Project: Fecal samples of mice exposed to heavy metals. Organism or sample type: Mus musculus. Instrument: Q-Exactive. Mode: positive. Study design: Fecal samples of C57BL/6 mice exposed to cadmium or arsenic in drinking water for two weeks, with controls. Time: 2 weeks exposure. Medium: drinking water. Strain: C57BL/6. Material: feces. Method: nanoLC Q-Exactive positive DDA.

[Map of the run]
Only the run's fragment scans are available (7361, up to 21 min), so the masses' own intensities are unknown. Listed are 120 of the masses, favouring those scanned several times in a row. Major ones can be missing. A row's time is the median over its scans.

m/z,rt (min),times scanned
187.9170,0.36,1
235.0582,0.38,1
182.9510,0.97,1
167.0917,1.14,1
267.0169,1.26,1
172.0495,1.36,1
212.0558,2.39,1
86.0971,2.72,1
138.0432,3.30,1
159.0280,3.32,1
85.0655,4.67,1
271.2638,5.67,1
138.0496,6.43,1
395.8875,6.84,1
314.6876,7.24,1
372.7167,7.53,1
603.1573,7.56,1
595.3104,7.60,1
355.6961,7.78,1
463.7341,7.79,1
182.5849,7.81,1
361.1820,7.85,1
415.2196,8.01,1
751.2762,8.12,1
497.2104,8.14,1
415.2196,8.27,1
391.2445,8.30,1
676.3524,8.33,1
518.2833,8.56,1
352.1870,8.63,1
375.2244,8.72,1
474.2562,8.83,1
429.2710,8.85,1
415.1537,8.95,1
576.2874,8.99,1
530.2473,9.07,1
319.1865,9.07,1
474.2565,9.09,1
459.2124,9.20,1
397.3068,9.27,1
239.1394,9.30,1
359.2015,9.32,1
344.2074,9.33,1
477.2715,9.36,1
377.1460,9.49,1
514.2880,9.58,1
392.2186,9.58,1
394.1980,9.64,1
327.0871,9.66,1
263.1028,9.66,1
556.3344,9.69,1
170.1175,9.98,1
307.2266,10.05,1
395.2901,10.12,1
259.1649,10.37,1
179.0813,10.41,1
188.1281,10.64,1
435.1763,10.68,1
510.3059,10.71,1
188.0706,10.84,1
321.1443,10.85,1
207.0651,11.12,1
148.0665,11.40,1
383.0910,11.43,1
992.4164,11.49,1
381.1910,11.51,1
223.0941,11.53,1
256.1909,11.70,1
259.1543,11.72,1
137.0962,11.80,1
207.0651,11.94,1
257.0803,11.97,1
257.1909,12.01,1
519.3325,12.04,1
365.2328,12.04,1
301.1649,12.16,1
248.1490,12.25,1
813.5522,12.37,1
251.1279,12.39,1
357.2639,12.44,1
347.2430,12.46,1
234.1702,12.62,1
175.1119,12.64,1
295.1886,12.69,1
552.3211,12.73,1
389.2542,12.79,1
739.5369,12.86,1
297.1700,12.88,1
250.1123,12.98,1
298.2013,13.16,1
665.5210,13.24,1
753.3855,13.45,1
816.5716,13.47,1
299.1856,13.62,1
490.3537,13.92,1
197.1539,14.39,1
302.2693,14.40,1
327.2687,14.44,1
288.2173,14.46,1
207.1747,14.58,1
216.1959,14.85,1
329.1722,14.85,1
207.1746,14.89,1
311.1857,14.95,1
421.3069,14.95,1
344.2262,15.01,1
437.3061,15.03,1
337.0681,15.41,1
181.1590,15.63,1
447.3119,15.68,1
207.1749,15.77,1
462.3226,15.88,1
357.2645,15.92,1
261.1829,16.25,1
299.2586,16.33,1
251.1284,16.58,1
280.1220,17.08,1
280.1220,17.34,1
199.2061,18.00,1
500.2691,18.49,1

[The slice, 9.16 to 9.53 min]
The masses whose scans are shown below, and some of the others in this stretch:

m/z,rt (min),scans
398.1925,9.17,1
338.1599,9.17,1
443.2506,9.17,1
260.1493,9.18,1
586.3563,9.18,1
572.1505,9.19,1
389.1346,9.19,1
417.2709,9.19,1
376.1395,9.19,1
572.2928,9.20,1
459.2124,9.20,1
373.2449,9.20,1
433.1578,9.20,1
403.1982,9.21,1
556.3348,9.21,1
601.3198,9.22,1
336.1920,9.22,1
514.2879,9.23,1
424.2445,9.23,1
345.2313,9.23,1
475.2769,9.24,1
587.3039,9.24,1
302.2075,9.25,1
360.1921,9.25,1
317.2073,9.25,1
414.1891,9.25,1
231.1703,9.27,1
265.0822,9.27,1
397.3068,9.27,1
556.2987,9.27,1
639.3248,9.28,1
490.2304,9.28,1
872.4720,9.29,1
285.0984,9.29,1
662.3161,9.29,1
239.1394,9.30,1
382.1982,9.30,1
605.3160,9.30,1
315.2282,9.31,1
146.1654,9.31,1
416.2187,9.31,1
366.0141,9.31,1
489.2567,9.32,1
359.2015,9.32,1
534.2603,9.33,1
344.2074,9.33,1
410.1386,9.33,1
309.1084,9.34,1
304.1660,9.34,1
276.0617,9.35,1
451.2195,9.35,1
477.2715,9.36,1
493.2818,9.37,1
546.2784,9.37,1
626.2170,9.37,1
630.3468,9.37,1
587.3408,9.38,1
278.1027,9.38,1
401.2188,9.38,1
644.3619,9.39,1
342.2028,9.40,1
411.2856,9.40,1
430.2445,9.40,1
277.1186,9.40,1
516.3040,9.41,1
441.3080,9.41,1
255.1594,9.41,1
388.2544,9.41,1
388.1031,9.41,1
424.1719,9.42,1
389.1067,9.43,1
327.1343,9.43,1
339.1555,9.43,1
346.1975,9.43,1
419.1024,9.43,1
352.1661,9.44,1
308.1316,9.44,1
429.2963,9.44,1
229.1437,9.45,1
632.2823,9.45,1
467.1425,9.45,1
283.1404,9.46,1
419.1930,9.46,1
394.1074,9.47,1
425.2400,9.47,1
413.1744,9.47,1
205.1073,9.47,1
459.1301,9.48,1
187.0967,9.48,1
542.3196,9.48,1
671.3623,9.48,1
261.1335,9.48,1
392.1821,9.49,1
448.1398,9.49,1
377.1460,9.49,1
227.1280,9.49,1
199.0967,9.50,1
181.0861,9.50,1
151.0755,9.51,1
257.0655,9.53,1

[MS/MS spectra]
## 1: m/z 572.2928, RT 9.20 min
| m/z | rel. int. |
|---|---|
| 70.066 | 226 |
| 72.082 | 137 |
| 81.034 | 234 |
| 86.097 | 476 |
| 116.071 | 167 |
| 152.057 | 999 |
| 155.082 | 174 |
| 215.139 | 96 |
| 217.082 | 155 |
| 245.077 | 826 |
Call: C25H42N5O10+; most likely C25H41N5O10 as [M+H]+. No structure assigned. A better scan would help confirm this. (p = 0.78).
Annotated peaks:
- 245.077 C9H13N2O6+
- 217.082 C8H13N2O5+
- 215.139 C10H19N2O3+
- 155.082 C7H11N2O2+
- 116.071 C5H10NO2+
- 86.097 C5H12N+
- 81.034 C5H5O+
- 72.082 C4H10N+
- 70.066 C4H8N+

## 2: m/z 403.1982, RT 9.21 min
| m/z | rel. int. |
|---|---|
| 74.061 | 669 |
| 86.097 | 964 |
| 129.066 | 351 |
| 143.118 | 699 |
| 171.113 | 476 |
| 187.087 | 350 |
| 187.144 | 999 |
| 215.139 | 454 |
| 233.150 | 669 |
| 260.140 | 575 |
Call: [M+H]+ of C20H26N4O5; a weak lead is CC(O)C(N)C(=O)NC(Cc1c[nH]c2ccccc12)C(=O)N1CCCC1C(=O)O or something close to it. (p = 0.51). Likely class: Carboxylic acids and derivatives.
Annotated peaks:
- 260.140 C14H18N3O2+
- 233.150 C10H21N2O4+
- 215.139 C10H19N2O3+
- 187.144 C9H19N2O2+
- 187.087 C11H11N2O+
- 171.113 C8H15N2O2+
- 143.118 C7H15N2O+
- 129.066 C5H9N2O2+
- 86.097 C5H12N+
- 74.061 C3H8NO+

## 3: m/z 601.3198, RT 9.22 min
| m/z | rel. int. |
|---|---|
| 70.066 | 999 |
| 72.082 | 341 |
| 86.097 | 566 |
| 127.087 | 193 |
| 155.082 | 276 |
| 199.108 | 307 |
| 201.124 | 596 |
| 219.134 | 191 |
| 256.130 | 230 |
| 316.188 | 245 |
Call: [M+H]+ of C26H44N6O10; a weak lead is CCC(C)C(N)C(=O)NCC(=O)NC(CC(=O)O)C(=O)N1CCCC1C(=O)NC(C(=O)NC(C(=O)O)C(C)O)C(C)C or something close to it. (p = 0.50).
Annotated peaks:
- 316.188 C14H26N3O5+
- 256.130 C11H18N3O4+
- 219.134 C9H19N2O4+
- 201.124 C9H17N2O3+
- 199.108 C9H15N2O3+
- 155.082 C7H11N2O2+
- 127.087 C6H11N2O+
- 86.097 C5H12N+
- 72.082 C4H10N+
- 70.066 C4H8N+

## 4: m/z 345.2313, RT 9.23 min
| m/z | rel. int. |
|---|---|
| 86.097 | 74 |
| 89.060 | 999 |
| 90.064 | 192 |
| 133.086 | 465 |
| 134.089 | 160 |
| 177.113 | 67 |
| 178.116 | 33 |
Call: Likely heptaethylene glycol, OCCOCCOCCOCCOCCOCCOCCO (C14H30O8, [M+NH4]+). (p = 0.88) Likely class: Organooxygen compounds. The selected precursor is its M+1 isotope peak.

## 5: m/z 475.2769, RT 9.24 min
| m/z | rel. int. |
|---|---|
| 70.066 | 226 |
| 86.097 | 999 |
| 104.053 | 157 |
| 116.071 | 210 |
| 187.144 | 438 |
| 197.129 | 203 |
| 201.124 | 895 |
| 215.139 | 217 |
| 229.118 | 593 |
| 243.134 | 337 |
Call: Best ion formula, uncertain: C21H39N4O8+. (p = 0.80).
Annotated peaks:
- 243.134 C11H19N2O4+
- 229.118 C10H17N2O4+
- 215.139 C10H19N2O3+
- 201.124 C9H17N2O3+
- 197.129 C10H17N2O2+
- 187.144 C9H19N2O2+
- 116.071 C5H10NO2+
- 86.097 C5H12N+
- 70.066 C4H8N+

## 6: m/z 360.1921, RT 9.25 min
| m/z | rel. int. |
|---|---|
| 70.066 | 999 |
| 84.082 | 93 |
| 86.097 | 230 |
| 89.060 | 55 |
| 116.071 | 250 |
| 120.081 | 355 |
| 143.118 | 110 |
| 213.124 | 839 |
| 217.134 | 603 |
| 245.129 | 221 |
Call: [M+H]+ of C19H25N3O4; a weak lead is Phe-Pro-Pro, NC(Cc1ccccc1)C(=O)N1CCCC1C(=O)N1CCCC1C(=O)O or something close to it. (p = 0.69). Likely class: Polypeptides.
Annotated peaks:
- 245.129 C14H17N2O2+
- 217.134 C13H17N2O+
- 213.124 C10H17N2O3+
- 143.118 C7H15N2O+
- 120.081 C8H10N+
- 116.071 C5H10NO2+
- 86.097 C5H12N+
- 84.082 C5H10N+
- 70.066 C4H8N+

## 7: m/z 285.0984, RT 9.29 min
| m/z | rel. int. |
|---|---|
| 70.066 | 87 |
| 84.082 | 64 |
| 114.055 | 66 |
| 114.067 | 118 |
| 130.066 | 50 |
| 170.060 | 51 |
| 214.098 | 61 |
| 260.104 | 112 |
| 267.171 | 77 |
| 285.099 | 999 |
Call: Best ion formula, uncertain: C14H13N4O3+. (p = 0.57).
Annotated peaks:
- 285.099 C14H13N4O3+ (precursor)
- 214.098 C12H12N3O+
- 170.060 C11H8NO+
- 130.066 C9H8N+
- 114.067 C4H8N3O+
- 114.055 C5H8NO2+
- 70.066 C4H8N+

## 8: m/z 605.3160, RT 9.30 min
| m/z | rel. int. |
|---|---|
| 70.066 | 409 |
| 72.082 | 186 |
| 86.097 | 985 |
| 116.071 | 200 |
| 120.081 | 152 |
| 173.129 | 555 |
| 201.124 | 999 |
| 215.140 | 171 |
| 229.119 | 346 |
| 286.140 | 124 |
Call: Best ion formula, uncertain: C25H45N6O11+. This ion alone may not settle the call. (p = 0.72).
Annotated peaks:
- 286.140 C12H20N3O5+
- 229.119 C10H17N2O4+
- 215.140 C10H19N2O3+
- 201.124 C9H17N2O3+
- 173.129 C8H17N2O2+
- 120.081 C8H10N+
- 116.071 C5H10NO2+
- 86.097 C5H12N+
- 72.082 C4H10N+
- 70.066 C4H8N+

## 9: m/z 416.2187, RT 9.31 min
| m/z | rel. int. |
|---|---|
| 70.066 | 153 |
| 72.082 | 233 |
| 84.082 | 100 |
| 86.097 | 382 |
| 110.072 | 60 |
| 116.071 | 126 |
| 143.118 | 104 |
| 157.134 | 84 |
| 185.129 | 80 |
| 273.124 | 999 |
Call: Low-mass fragments fit 116.071 C5H10NO2+, 86.097 C5H12N+, 84.082 C5H10N+, 72.082 C4H10N+, 70.066 C4H8N+. Candidate ion formulas, none certain: C22H30N3O5+ 0.43.

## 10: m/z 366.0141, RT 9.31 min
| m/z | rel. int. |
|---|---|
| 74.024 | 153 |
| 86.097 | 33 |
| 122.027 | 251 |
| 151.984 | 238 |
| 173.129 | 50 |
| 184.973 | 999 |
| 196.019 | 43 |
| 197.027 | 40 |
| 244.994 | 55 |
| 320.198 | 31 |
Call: Candidate ion formulas, none certain: C15H13ClN3O2S2+ 0.66. Under C15H13ClN3O2S2+: assigned product ions: 244.994 C12H6ClN2S+, 184.973 C7H5O2S2+, 151.984 C3H6NO2S2+, 122.027 C3H8NO2S+, 74.024 C2H4NO2+.

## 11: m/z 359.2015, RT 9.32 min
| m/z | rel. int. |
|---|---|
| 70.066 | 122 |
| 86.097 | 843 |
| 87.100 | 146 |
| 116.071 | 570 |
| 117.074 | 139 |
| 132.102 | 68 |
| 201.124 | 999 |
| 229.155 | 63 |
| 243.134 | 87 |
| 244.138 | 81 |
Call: C16H28N3O6+; most likely C16H27N3O6 as [M+H]+. No structure assigned. The selected precursor is its M+1 isotope peak. (p = 0.80)

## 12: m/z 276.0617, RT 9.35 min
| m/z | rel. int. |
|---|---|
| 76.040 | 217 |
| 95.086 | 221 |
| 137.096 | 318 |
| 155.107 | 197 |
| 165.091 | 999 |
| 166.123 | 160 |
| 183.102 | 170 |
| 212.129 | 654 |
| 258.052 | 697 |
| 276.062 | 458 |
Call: Composition C12H10N3O5+; not identified further. A better scan would help confirm this. Some main peaks are unassigned, so the spectrum may be mixed.

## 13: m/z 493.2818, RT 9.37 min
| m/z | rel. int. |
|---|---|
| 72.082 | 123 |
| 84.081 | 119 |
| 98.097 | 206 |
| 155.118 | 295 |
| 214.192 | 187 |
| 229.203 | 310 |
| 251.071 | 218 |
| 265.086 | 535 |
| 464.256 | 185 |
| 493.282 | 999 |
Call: [M+H]+ of C28H36N4O4; a weak lead is O=C1C2c3cc(ccc3OC2c2ccc(O)cc2)C2CC(O)=NCCCN1CCCCNCCCN2 or something close to it. (p = 0.51).
Structure candidates for C28H36N4O4 [M+H]+, most likely first:
- O=C1C2c3cc(ccc3OC2c2ccc(O)cc2)C2CC(O)=NCCCN1CCCCNCCCN2 (0.35)
- O=C1CC2NCCCNCCCCN(CCCN1)C(=O)C=Cc1ccc(O)c(c1)Oc1ccc2cc1 (0.12)
- O=C1CC2NCCCNCCCCN(CCCN1)C(=O)C1c3c(cccc32)OC1c1ccc(O)cc1 (0.11)
- O=C1CC2NCCCCNCCCN(CCCN1)C(=O)C1c3cc2ccc3OC1c1ccc(O)cc1 (0.06)
- other (0.36)
Annotated peaks:
- 493.282 C28H37N4O4+ (precursor)
- 464.256 C27H34N3O4+
- 265.086 C17H13O3+
- 251.071 C16H11O3+
- 229.203 C11H25N4O+
- 214.192 C11H24N3O+
- 155.118 C8H15N2O+
- 98.097 C6H12N+
- 84.081 C5H10N+
- 72.082 C4H10N+

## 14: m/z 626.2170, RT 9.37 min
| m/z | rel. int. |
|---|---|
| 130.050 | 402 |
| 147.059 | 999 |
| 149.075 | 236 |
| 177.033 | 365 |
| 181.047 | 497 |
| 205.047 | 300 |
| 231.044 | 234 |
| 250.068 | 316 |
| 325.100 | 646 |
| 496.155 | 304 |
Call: Low-mass fragments fit 130.050 C5H8NO3+. Candidate ion formulas, none certain: C31H36N3O9S+ 0.13.

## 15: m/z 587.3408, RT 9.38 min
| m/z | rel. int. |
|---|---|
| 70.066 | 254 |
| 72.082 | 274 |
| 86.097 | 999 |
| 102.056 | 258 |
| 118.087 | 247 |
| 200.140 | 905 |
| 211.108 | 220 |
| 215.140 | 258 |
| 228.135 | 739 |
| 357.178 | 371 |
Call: C26H47N6O9+; most likely C26H46N6O9 as [M+H]+. No structure assigned. (p = 0.92). Likely class: Carboxylic acids and derivatives.
Annotated peaks:
- 357.178 C15H25N4O6+
- 228.135 C10H18N3O3+
- 215.140 C10H19N2O3+
- 211.108 C10H15N2O3+
- 200.140 C9H18N3O2+
- 118.087 C5H12NO2+
- 102.056 C4H8NO2+
- 86.097 C5H12N+
- 72.082 C4H10N+
- 70.066 C4H8N+

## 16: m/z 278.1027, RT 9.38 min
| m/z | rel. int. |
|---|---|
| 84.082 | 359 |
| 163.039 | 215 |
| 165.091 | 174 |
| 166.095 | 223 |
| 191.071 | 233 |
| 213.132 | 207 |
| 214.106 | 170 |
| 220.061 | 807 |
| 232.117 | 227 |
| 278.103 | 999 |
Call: Candidate ion formulas, none certain: C14H16NO5+ 0.89. The first would be C14H15NO5 as [M+H]+. Under C14H16NO5+: fragments: 220.061 C11H10NO4+, 191.071 C11H11O3+, 165.091 C10H13O2+, 163.039 C9H7O3+, 84.082 C5H10N+.

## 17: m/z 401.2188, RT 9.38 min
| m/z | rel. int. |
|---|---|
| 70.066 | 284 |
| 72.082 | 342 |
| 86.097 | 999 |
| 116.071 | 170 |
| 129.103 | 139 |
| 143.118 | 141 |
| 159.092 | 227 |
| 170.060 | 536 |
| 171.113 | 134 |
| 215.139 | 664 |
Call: C21H29N4O4+; most likely C21H28N4O4 as [M+H]+. No structure assigned. (p = 0.99).
Structure candidates for C21H28N4O4 [M+H]+, most likely first:
- CC(C)C(NC(=O)C1CCCN1C(=O)C(N)Cc1c[nH]c2ccccc12)C(=O)O (0.43)
- CC(C)C(NC(=O)C(N)Cc1c[nH]c2ccccc12)C(=O)N1CCCC1C(=O)O (0.03)
- other (0.54)
Annotated peaks:
- 215.139 C10H19N2O3+
- 171.113 C8H15N2O2+
- 170.060 C11H8NO+
- 159.092 C10H11N2+
- 143.118 C7H15N2O+
- 129.103 C6H13N2O+
- 116.071 C5H10NO2+
- 86.097 C5H12N+
- 72.082 C4H10N+
- 70.066 C4H8N+

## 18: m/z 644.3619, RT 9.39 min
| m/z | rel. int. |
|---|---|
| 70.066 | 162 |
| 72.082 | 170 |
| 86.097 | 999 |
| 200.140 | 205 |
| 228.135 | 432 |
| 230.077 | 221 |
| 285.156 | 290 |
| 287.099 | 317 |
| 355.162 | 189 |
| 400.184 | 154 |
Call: C28H50N7O10+; most likely C28H49N7O10 as [M+H]+. No structure assigned. (p = 0.99).
Annotated peaks:
- 400.184 C16H26N5O7+
- 230.077 C8H12N3O5+
- 228.135 C10H18N3O3+
- 200.140 C9H18N3O2+
- 86.097 C5H12N+
- 72.082 C4H10N+
- 70.066 C4H8N+

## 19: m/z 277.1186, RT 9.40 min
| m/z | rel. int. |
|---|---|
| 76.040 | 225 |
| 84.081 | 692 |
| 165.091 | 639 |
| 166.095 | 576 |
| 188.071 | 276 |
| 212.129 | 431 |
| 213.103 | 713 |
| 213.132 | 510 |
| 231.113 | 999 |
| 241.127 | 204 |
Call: C14H17N2O4+; most likely C14H16N2O4 as [M+H]+. No structure assigned. (p = 0.97).
Structure candidates for C14H16N2O4 [M+H]+, most likely first:
- O=C(O)CC(NCCc1c[nH]c2ccccc12)C(=O)O (0.08)
- 2-(1-carboxyethylamino)-3-(1H-indol-3-yl)propanoic acid, CC(NC(Cc1c[nH]c2ccccc12)C(=O)O)C(=O)O (0.06)
- 2-(2-carboxyethylamino)-3-(1H-indol-3-yl)propanoic acid, O=C(O)CCNC(Cc1c[nH]c2ccccc12)C(=O)O (0.04)
- other (0.82)
Annotated peaks:
- 231.113 C13H15N2O2+
- 213.103 C13H13N2O+
- 188.071 C11H10NO2+
- 165.091 C10H13O2+
- 84.081 C5H10N+
- 76.040 C2H6NO2+

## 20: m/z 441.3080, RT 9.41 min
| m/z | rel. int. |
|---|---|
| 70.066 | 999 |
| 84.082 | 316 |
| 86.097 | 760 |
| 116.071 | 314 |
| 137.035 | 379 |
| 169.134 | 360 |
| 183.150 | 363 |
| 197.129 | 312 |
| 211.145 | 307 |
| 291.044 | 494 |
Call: C22H41N4O5+; most likely C22H40N4O5 as [M+H]+. No structure assigned. (p = 0.94).
Annotated peaks:
- 211.145 C11H19N2O2+
- 197.129 C10H17N2O2+
- 183.150 C10H19N2O+
- 169.134 C9H17N2O+
- 137.035 C6H5N2O2+
- 116.071 C5H10NO2+
- 86.097 C5H12N+
- 84.082 C5H10N+
- 70.066 C4H8N+

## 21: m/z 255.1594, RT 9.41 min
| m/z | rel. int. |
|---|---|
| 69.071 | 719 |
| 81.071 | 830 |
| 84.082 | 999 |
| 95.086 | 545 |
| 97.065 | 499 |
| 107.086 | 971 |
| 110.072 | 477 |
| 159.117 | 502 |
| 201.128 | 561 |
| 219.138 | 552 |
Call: Mass differences fit 3 H2O to 201.128. Low-mass fragments fit 110.072 C5H8N3+, 107.086 C8H11+, 97.065 C6H9O+, 95.086 C7H11+, 84.082 C5H10N+, 81.071 C6H9+, 69.071 C5H9+.

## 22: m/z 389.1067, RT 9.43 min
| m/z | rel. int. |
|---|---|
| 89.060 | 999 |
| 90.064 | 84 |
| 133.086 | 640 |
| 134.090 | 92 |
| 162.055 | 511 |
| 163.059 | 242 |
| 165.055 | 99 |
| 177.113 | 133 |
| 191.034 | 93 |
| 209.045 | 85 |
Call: Best ion formula, uncertain: C19H18NO8+. The selected precursor is its M+1 isotope peak. (p = 0.60)

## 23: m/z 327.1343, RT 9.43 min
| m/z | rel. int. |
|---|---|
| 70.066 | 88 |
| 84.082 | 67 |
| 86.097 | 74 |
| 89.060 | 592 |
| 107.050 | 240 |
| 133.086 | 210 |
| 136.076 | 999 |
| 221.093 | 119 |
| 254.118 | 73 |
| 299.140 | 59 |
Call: [M+H]+ of C18H18N2O4; a weak lead is O=C1NC(Cc2ccc(O)cc2)C(=O)NC1Cc1ccc(O)cc1 or something close to it. (p = 0.53). Likely class: Carboxylic acids and derivatives.
Structure candidates for C18H18N2O4 [M+H]+, most likely first:
- O=C1NC(Cc2ccc(O)cc2)C(=O)NC1Cc1ccc(O)cc1 (0.42)
- other (0.58)
Annotated peaks:
- 299.140 C17H19N2O3+
- 254.118 C16H16NO2+
- 221.093 C11H13N2O3+
- 136.076 C8H10NO+
- 107.050 C7H7O+
- 86.097 C5H12N+
- 84.082 C5H10N+
- 70.066 C4H8N+

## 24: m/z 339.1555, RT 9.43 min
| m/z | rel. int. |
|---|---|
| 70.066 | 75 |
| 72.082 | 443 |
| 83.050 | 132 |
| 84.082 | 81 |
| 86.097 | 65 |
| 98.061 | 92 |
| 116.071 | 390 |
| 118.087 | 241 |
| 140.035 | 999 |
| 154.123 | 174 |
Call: C16H23N2O6+; most likely C16H22N2O6 as [M+H]+. No structure assigned. (p = 0.85). Likely class: Carboxylic acids and derivatives.
Annotated peaks:
- 154.123 C9H16NO+
- 140.035 C6H6NO3+
- 118.087 C5H12NO2+
- 116.071 C5H10NO2+
- 98.061 C5H8NO+
- 86.097 C5H12N+
- 84.082 C5H10N+
- 83.050 C5H7O+
- 72.082 C4H10N+
- 70.066 C4H8N+

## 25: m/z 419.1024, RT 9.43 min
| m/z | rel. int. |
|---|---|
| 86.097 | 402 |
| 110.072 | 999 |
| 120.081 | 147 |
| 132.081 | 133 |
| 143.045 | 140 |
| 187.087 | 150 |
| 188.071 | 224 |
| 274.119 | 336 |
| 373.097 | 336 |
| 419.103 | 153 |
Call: Mass differences fit CH2O2 to 373.097. Candidate ion formulas, none certain: C18H19N4O6S+ 0.55. The first would be C18H18N4O6S as [M+H]+. Under C18H19N4O6S+: fragments: 373.097 C17H17N4O4S+, 274.119 C14H16N3O3+, 188.071 C11H10NO2+, 187.087 C11H11N2O+, 143.045 C5H7N2O3+, 132.081 C9H10N+, 120.081 C8H10N+, 110.072 C5H8N3+, 86.097 C5H12N+.

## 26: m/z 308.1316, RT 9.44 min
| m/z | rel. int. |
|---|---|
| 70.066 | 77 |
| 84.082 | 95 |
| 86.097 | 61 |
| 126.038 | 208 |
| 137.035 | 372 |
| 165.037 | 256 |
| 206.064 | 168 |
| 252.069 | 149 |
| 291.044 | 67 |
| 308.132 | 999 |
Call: Mass differences fit C4H8 to 252.069. Low-mass fragments fit 86.097 C5H12N+, 84.082 C5H10N+, 70.066 C4H8N+.

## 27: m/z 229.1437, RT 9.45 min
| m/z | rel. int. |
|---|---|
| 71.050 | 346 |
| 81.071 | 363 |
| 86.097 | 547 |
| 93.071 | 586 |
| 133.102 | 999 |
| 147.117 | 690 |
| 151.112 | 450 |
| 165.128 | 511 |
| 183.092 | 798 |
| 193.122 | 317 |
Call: Mass differences fit 2 H2O to 193.122, CH2O2 + H2O to 165.128. Low-mass fragments fit 93.071 C7H9+, 86.097 C5H12N+, 81.071 C6H9+, 71.050 C4H7O+.

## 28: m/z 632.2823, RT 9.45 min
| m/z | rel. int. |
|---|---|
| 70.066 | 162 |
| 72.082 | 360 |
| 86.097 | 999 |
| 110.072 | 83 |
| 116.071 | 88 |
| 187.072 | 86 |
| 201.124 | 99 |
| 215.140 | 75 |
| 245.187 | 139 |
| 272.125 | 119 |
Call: Low-mass fragments fit 116.071 C5H10NO2+, 110.072 C5H8N3+, 86.097 C5H12N+, 72.082 C4H10N+, 70.066 C4H8N+.

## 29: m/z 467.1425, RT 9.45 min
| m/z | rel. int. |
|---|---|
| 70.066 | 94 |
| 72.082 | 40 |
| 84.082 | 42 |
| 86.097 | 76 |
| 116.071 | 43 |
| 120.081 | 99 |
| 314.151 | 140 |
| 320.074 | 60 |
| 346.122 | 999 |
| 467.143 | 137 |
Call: Best ion formula, uncertain: C20H27N4O5S2+. (p = 0.60).
Annotated peaks:
- 467.143 C20H27N4O5S2+ (precursor)
- 346.122 C17H20N3O3S+
- 314.151 C17H20N3O3+
- 120.081 C8H10N+
- 116.071 C5H10NO2+
- 86.097 C5H12N+
- 84.082 C5H10N+
- 70.066 C4H8N+

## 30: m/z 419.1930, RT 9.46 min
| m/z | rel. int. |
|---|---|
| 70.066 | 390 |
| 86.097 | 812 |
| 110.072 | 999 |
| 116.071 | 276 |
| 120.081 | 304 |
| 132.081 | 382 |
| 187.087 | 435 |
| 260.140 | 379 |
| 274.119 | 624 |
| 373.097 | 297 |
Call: [M+H]+ of C20H26N4O6; a weak lead is CC(C)C(N)C(=O)NC(Cc1c[nH]c2ccccc12)C(=O)NC(CC(=O)O)C(=O)O or something close to it. (p = 0.52).
Annotated peaks:
- 274.119 C14H16N3O3+
- 260.140 C14H18N3O2+
- 187.087 C11H11N2O+
- 132.081 C9H10N+
- 120.081 C8H10N+
- 116.071 C5H10NO2+
- 110.072 C5H8N3+
- 86.097 C5H12N+
- 70.066 C4H8N+

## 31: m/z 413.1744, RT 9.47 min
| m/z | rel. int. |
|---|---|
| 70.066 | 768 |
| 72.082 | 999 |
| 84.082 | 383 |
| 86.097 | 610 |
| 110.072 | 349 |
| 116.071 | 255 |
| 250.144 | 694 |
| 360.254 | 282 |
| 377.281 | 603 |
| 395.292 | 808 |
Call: Low-mass fragments fit 116.071 C5H10NO2+, 110.072 C5H8N3+, 86.097 C5H12N+, 84.082 C5H10N+, 72.082 C4H10N+, 70.066 C4H8N+.

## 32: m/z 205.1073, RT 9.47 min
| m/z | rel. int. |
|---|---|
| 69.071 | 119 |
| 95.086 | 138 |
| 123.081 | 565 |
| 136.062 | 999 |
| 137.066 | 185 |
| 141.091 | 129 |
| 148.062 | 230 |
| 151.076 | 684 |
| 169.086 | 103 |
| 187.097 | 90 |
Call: C9H17O5+; most likely C9H16O5 as [M+H]+. No structure assigned. (p = 0.98).
Annotated peaks:
- 187.097 C9H15O4+
- 169.086 C9H13O3+
- 151.076 C9H11O2+
- 141.091 C8H13O2+
- 123.081 C8H11O+
- 95.086 C7H11+
- 69.071 C5H9+

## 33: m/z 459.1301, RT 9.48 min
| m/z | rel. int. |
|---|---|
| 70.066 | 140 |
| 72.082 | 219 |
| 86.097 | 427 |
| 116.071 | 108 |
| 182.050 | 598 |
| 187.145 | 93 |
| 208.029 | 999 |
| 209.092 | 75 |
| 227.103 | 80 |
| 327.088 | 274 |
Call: C16H23N6O8S+; most likely C16H22N6O8S as [M+H]+. No structure assigned. (p = 0.94). Likely class: Purine nucleosides.
Structure candidates for C16H22N6O8S [M+H]+, most likely first:
- CSc1nc(NC(=O)NC(C(=O)O)C(C)O)c2ncn(C3OC(CO)C(O)C3O)c2n1 (0.44)
- CSc1nc(N(C(N)=O)C(C(=O)O)C(C)O)c2ncn(C3OC(CO)C(O)C3O)c2n1 (0.04)
- other (0.52)
Annotated peaks:
- 227.103 C10H15N2O4+
- 209.092 C10H13N2O3+
- 187.145 C9H19N2O2+
- 116.071 C5H10NO2+
- 86.097 C5H12N+
- 72.082 C4H10N+
- 70.066 C4H8N+

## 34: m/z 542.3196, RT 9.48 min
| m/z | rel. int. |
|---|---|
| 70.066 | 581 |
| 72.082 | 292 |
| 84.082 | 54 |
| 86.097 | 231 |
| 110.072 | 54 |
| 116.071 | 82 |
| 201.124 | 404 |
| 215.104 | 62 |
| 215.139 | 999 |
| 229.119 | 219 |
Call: [M+H]+ of C25H43N5O8; a weak lead is CC(C)CC(N)C(=O)NC(CC(=O)O)C(=O)NC(C(=O)N1CCCC1C(=O)NC(C(=O)O)C(C)C)C(C)C or something close to it. (p = 0.52).
Structure candidates for C25H43N5O8 [M+H]+, most likely first:
- CC(C)CC(N)C(=O)NC(CC(=O)O)C(=O)NC(C(=O)N1CCCC1C(=O)NC(C(=O)O)C(C)C)C(C)C (0.11)
- CC(C)CC(NC(=O)C(N)CC(=O)O)C(=O)NC(C(=O)N1CCCC1C(=O)NC(C(=O)O)C(C)C)C(C)C (in silico) (0.05)
- CCC(C)C(NC(=O)C(N)CC(=O)O)C(=O)NC(C(=O)N1CCCC1C(=O)NC(C(=O)O)C(C)C)C(C)C (in silico) (0.03)
- other (0.81)
Annotated peaks:
- 229.119 C10H17N2O4+
- 215.139 C10H19N2O3+
- 215.104 C9H15N2O4+
- 201.124 C9H17N2O3+
- 116.071 C5H10NO2+
- 110.072 C5H8N3+
- 86.097 C5H12N+
- 84.082 C5H10N+
- 72.082 C4H10N+
- 70.066 C4H8N+

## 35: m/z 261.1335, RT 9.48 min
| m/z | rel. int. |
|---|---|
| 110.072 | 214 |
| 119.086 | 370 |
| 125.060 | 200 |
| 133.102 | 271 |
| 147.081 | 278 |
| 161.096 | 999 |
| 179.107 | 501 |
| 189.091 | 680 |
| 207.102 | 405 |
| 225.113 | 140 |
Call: Mass differences fit 2 H2O to 225.113, 3 H2O to 207.102. Low-mass fragments fit 110.072 C5H8N3+.

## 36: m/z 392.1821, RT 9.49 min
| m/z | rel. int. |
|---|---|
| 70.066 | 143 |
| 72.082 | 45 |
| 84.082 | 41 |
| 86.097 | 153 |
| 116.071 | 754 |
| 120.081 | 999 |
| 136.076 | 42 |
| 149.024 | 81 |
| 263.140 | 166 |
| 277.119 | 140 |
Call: C19H26N3O6+; most likely C19H25N3O6 as [M+H]+. No structure assigned. (p = 0.98). Likely class: Carboxylic acids and derivatives.
Structure candidates for C19H25N3O6 [M+H]+, most likely first:
- NC(CCC(=O)NC(Cc1ccccc1)C(=O)N1CCCC1C(=O)O)C(=O)O (in silico) (0.20)
- other (0.80)
Annotated peaks:
- 277.119 C14H17N2O4+
- 263.140 C14H19N2O3+
- 149.024 C8H5O3+
- 136.076 C8H10NO+
- 120.081 C8H10N+
- 116.071 C5H10NO2+
- 86.097 C5H12N+
- 84.082 C5H10N+
- 72.082 C4H10N+
- 70.066 C4H8N+

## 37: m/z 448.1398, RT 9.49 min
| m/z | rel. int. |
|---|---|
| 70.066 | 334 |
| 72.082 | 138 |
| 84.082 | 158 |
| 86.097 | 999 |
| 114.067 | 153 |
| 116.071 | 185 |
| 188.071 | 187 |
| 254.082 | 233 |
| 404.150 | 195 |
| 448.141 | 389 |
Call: Mass differences fit CO2 to 404.150. Low-mass fragments fit 116.071 C5H10NO2+, 114.067 C4H8N3O+, 86.097 C5H12N+, 84.082 C5H10N+, 72.082 C4H10N+, 70.066 C4H8N+. Candidate ion formulas, none certain: C17H26N3O9S+ 0.32.

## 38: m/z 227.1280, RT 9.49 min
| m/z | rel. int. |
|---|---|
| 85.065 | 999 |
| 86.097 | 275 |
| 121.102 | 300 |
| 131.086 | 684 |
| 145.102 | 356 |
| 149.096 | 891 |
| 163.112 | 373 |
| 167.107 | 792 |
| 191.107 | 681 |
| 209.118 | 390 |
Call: Mass differences fit H2O to 209.118, 2 H2O to 191.107, C2H4O2 to 167.107, CH2O2 + H2O to 163.112. Low-mass fragments fit 121.102 C9H13+, 86.097 C5H12N+, 85.065 C5H9O+.

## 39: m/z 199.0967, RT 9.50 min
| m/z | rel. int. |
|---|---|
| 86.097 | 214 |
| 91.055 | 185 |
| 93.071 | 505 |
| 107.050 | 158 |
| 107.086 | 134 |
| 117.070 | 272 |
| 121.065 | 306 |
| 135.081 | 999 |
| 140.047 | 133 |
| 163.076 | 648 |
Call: Mass differences fit 2 H2O to 163.076, CH2O2 + H2O to 135.081. Low-mass fragments fit 107.086 C8H11+, 107.050 C7H7O+, 93.071 C7H9+, 91.055 C7H7+.

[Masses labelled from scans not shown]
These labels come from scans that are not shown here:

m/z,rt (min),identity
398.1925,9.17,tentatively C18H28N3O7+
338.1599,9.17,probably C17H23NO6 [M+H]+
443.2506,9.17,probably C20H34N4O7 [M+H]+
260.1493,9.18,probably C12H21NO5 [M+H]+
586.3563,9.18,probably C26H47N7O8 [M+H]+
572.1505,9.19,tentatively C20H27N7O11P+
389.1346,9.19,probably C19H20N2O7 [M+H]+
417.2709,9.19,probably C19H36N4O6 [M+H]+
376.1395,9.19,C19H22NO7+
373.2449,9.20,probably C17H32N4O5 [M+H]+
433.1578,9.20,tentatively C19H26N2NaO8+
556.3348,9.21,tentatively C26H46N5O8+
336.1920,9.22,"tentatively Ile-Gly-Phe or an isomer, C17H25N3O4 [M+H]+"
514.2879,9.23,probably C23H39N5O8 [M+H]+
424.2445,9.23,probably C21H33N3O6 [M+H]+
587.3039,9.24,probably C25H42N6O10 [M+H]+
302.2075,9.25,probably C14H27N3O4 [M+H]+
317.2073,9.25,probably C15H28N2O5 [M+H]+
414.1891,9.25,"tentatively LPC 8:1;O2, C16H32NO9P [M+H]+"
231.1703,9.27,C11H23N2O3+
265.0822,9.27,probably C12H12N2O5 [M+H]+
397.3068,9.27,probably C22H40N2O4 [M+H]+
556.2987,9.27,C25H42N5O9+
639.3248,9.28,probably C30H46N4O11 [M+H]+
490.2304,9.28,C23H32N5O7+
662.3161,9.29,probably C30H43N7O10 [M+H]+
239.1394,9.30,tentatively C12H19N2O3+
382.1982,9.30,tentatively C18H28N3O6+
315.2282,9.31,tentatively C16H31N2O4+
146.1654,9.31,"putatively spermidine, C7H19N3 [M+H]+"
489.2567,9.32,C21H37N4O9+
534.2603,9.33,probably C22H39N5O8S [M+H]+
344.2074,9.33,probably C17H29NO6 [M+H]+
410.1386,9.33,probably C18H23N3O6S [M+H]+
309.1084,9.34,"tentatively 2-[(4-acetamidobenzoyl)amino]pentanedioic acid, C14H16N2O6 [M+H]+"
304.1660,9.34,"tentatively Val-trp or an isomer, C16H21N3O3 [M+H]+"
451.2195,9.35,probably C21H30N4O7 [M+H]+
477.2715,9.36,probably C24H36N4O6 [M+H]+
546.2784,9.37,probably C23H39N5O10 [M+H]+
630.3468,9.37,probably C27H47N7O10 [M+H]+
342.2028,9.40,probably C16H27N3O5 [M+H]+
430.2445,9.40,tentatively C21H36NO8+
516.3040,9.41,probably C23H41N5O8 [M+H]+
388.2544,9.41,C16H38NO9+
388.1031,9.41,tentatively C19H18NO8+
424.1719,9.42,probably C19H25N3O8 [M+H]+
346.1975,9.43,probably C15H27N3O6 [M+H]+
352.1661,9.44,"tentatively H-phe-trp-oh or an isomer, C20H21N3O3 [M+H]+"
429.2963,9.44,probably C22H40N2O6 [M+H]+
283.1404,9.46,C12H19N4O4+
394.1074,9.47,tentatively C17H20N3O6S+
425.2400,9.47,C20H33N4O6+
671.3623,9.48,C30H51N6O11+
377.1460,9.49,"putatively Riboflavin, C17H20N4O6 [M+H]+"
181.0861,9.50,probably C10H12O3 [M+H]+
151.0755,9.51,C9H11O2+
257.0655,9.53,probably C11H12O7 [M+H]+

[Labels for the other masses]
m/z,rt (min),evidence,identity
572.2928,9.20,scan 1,probably C25H41N5O10 [M+H]+
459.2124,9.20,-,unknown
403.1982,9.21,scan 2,"tentatively CC(O)C(N)C(=O)NC(Cc1c[nH]c2ccccc12)C(=O)N1CCCC1C(=O)O or an isomer, C20H26N4O5 [M+H]+"
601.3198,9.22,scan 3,"tentatively CCC(C)C(N)C(=O)NCC(=O)NC(CC(=O)O)C(=O)N1CCCC1C(=O)NC(C(=O)NC(C(=O)O)C(C)O)C(C)C or an isomer, C26H44N6O10 [M+H]+"
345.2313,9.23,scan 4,perhaps an isotope peak of C14H34NO8+
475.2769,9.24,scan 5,tentatively C21H39N4O8+
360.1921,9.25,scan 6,"tentatively Phe-Pro-Pro or an isomer, C19H25N3O4 [M+H]+"
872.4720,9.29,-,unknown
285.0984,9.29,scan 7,tentatively C14H13N4O3+
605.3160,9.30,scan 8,tentatively C25H45N6O11+
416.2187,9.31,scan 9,unknown
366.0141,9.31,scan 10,unknown
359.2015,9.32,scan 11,perhaps an isotope peak of C16H28N3O6+
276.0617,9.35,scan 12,probably C12H10N3O5+ (the spectrum may be mixed)
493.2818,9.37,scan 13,"tentatively O=C1C2c3cc(ccc3OC2c2ccc(O)cc2)C2CC(O)=NCCCN1CCCCNCCCN2 or an isomer, C28H36N4O4 [M+H]+"
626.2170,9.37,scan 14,unknown
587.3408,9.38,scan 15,probably C26H46N6O9 [M+H]+
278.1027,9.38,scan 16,unknown
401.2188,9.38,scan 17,probably C21H28N4O4 [M+H]+
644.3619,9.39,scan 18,probably C28H49N7O10 [M+H]+
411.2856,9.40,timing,probably [M+H-H2O]+ of the molecule that gives 429.2963 (C22H40N2O6)
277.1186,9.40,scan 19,probably C14H16N2O4 [M+H]+
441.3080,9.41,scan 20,probably C22H40N4O5 [M+H]+
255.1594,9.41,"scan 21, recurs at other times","unknown (perhaps background, or a peak's tail)"
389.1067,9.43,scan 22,perhaps an isotope peak of C19H18NO8+
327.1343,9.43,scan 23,"tentatively O=C1NC(Cc2ccc(O)cc2)C(=O)NC1Cc1ccc(O)cc1 or an isomer, C18H18N2O4 [M+H]+"
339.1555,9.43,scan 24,probably C16H22N2O6 [M+H]+
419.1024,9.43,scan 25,unknown
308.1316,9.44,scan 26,unknown
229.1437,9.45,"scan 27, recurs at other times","unknown (perhaps background, or a peak's tail)"
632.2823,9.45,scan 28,unknown
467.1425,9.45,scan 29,tentatively C20H27N4O5S2+
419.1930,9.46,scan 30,"tentatively CC(C)C(N)C(=O)NC(Cc1c[nH]c2ccccc12)C(=O)NC(CC(=O)O)C(=O)O or an isomer, C20H26N4O6 [M+H]+"
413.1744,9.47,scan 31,unknown
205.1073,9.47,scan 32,probably C9H16O5 [M+H]+
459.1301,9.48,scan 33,probably C16H22N6O8S [M+H]+
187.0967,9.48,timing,probably [M+H-H2O]+ of the molecule that gives 205.1073 (C9H16O5)
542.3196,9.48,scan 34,"tentatively CC(C)CC(N)C(=O)NC(CC(=O)O)C(=O)NC(C(=O)N1CCCC1C(=O)NC(C(=O)O)C(C)C)C(C)C or an isomer, C25H43N5O8 [M+H]+"
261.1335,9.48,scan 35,unknown
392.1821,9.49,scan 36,probably C19H25N3O6 [M+H]+
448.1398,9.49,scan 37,unknown
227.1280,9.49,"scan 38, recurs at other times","unknown (perhaps background, or a peak's tail)"
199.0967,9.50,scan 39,unknown

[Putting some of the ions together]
- At 9.44 min, 2 masses probably come from one molecule, C22H40N2O6: 429.2963 [M+H]+ and 411.2856 [M+H-H2O]+.
- At 9.47 min, 2 masses probably come from one molecule, C9H16O5: 205.1073 [M+H]+ and 187.0967 [M+H-H2O]+.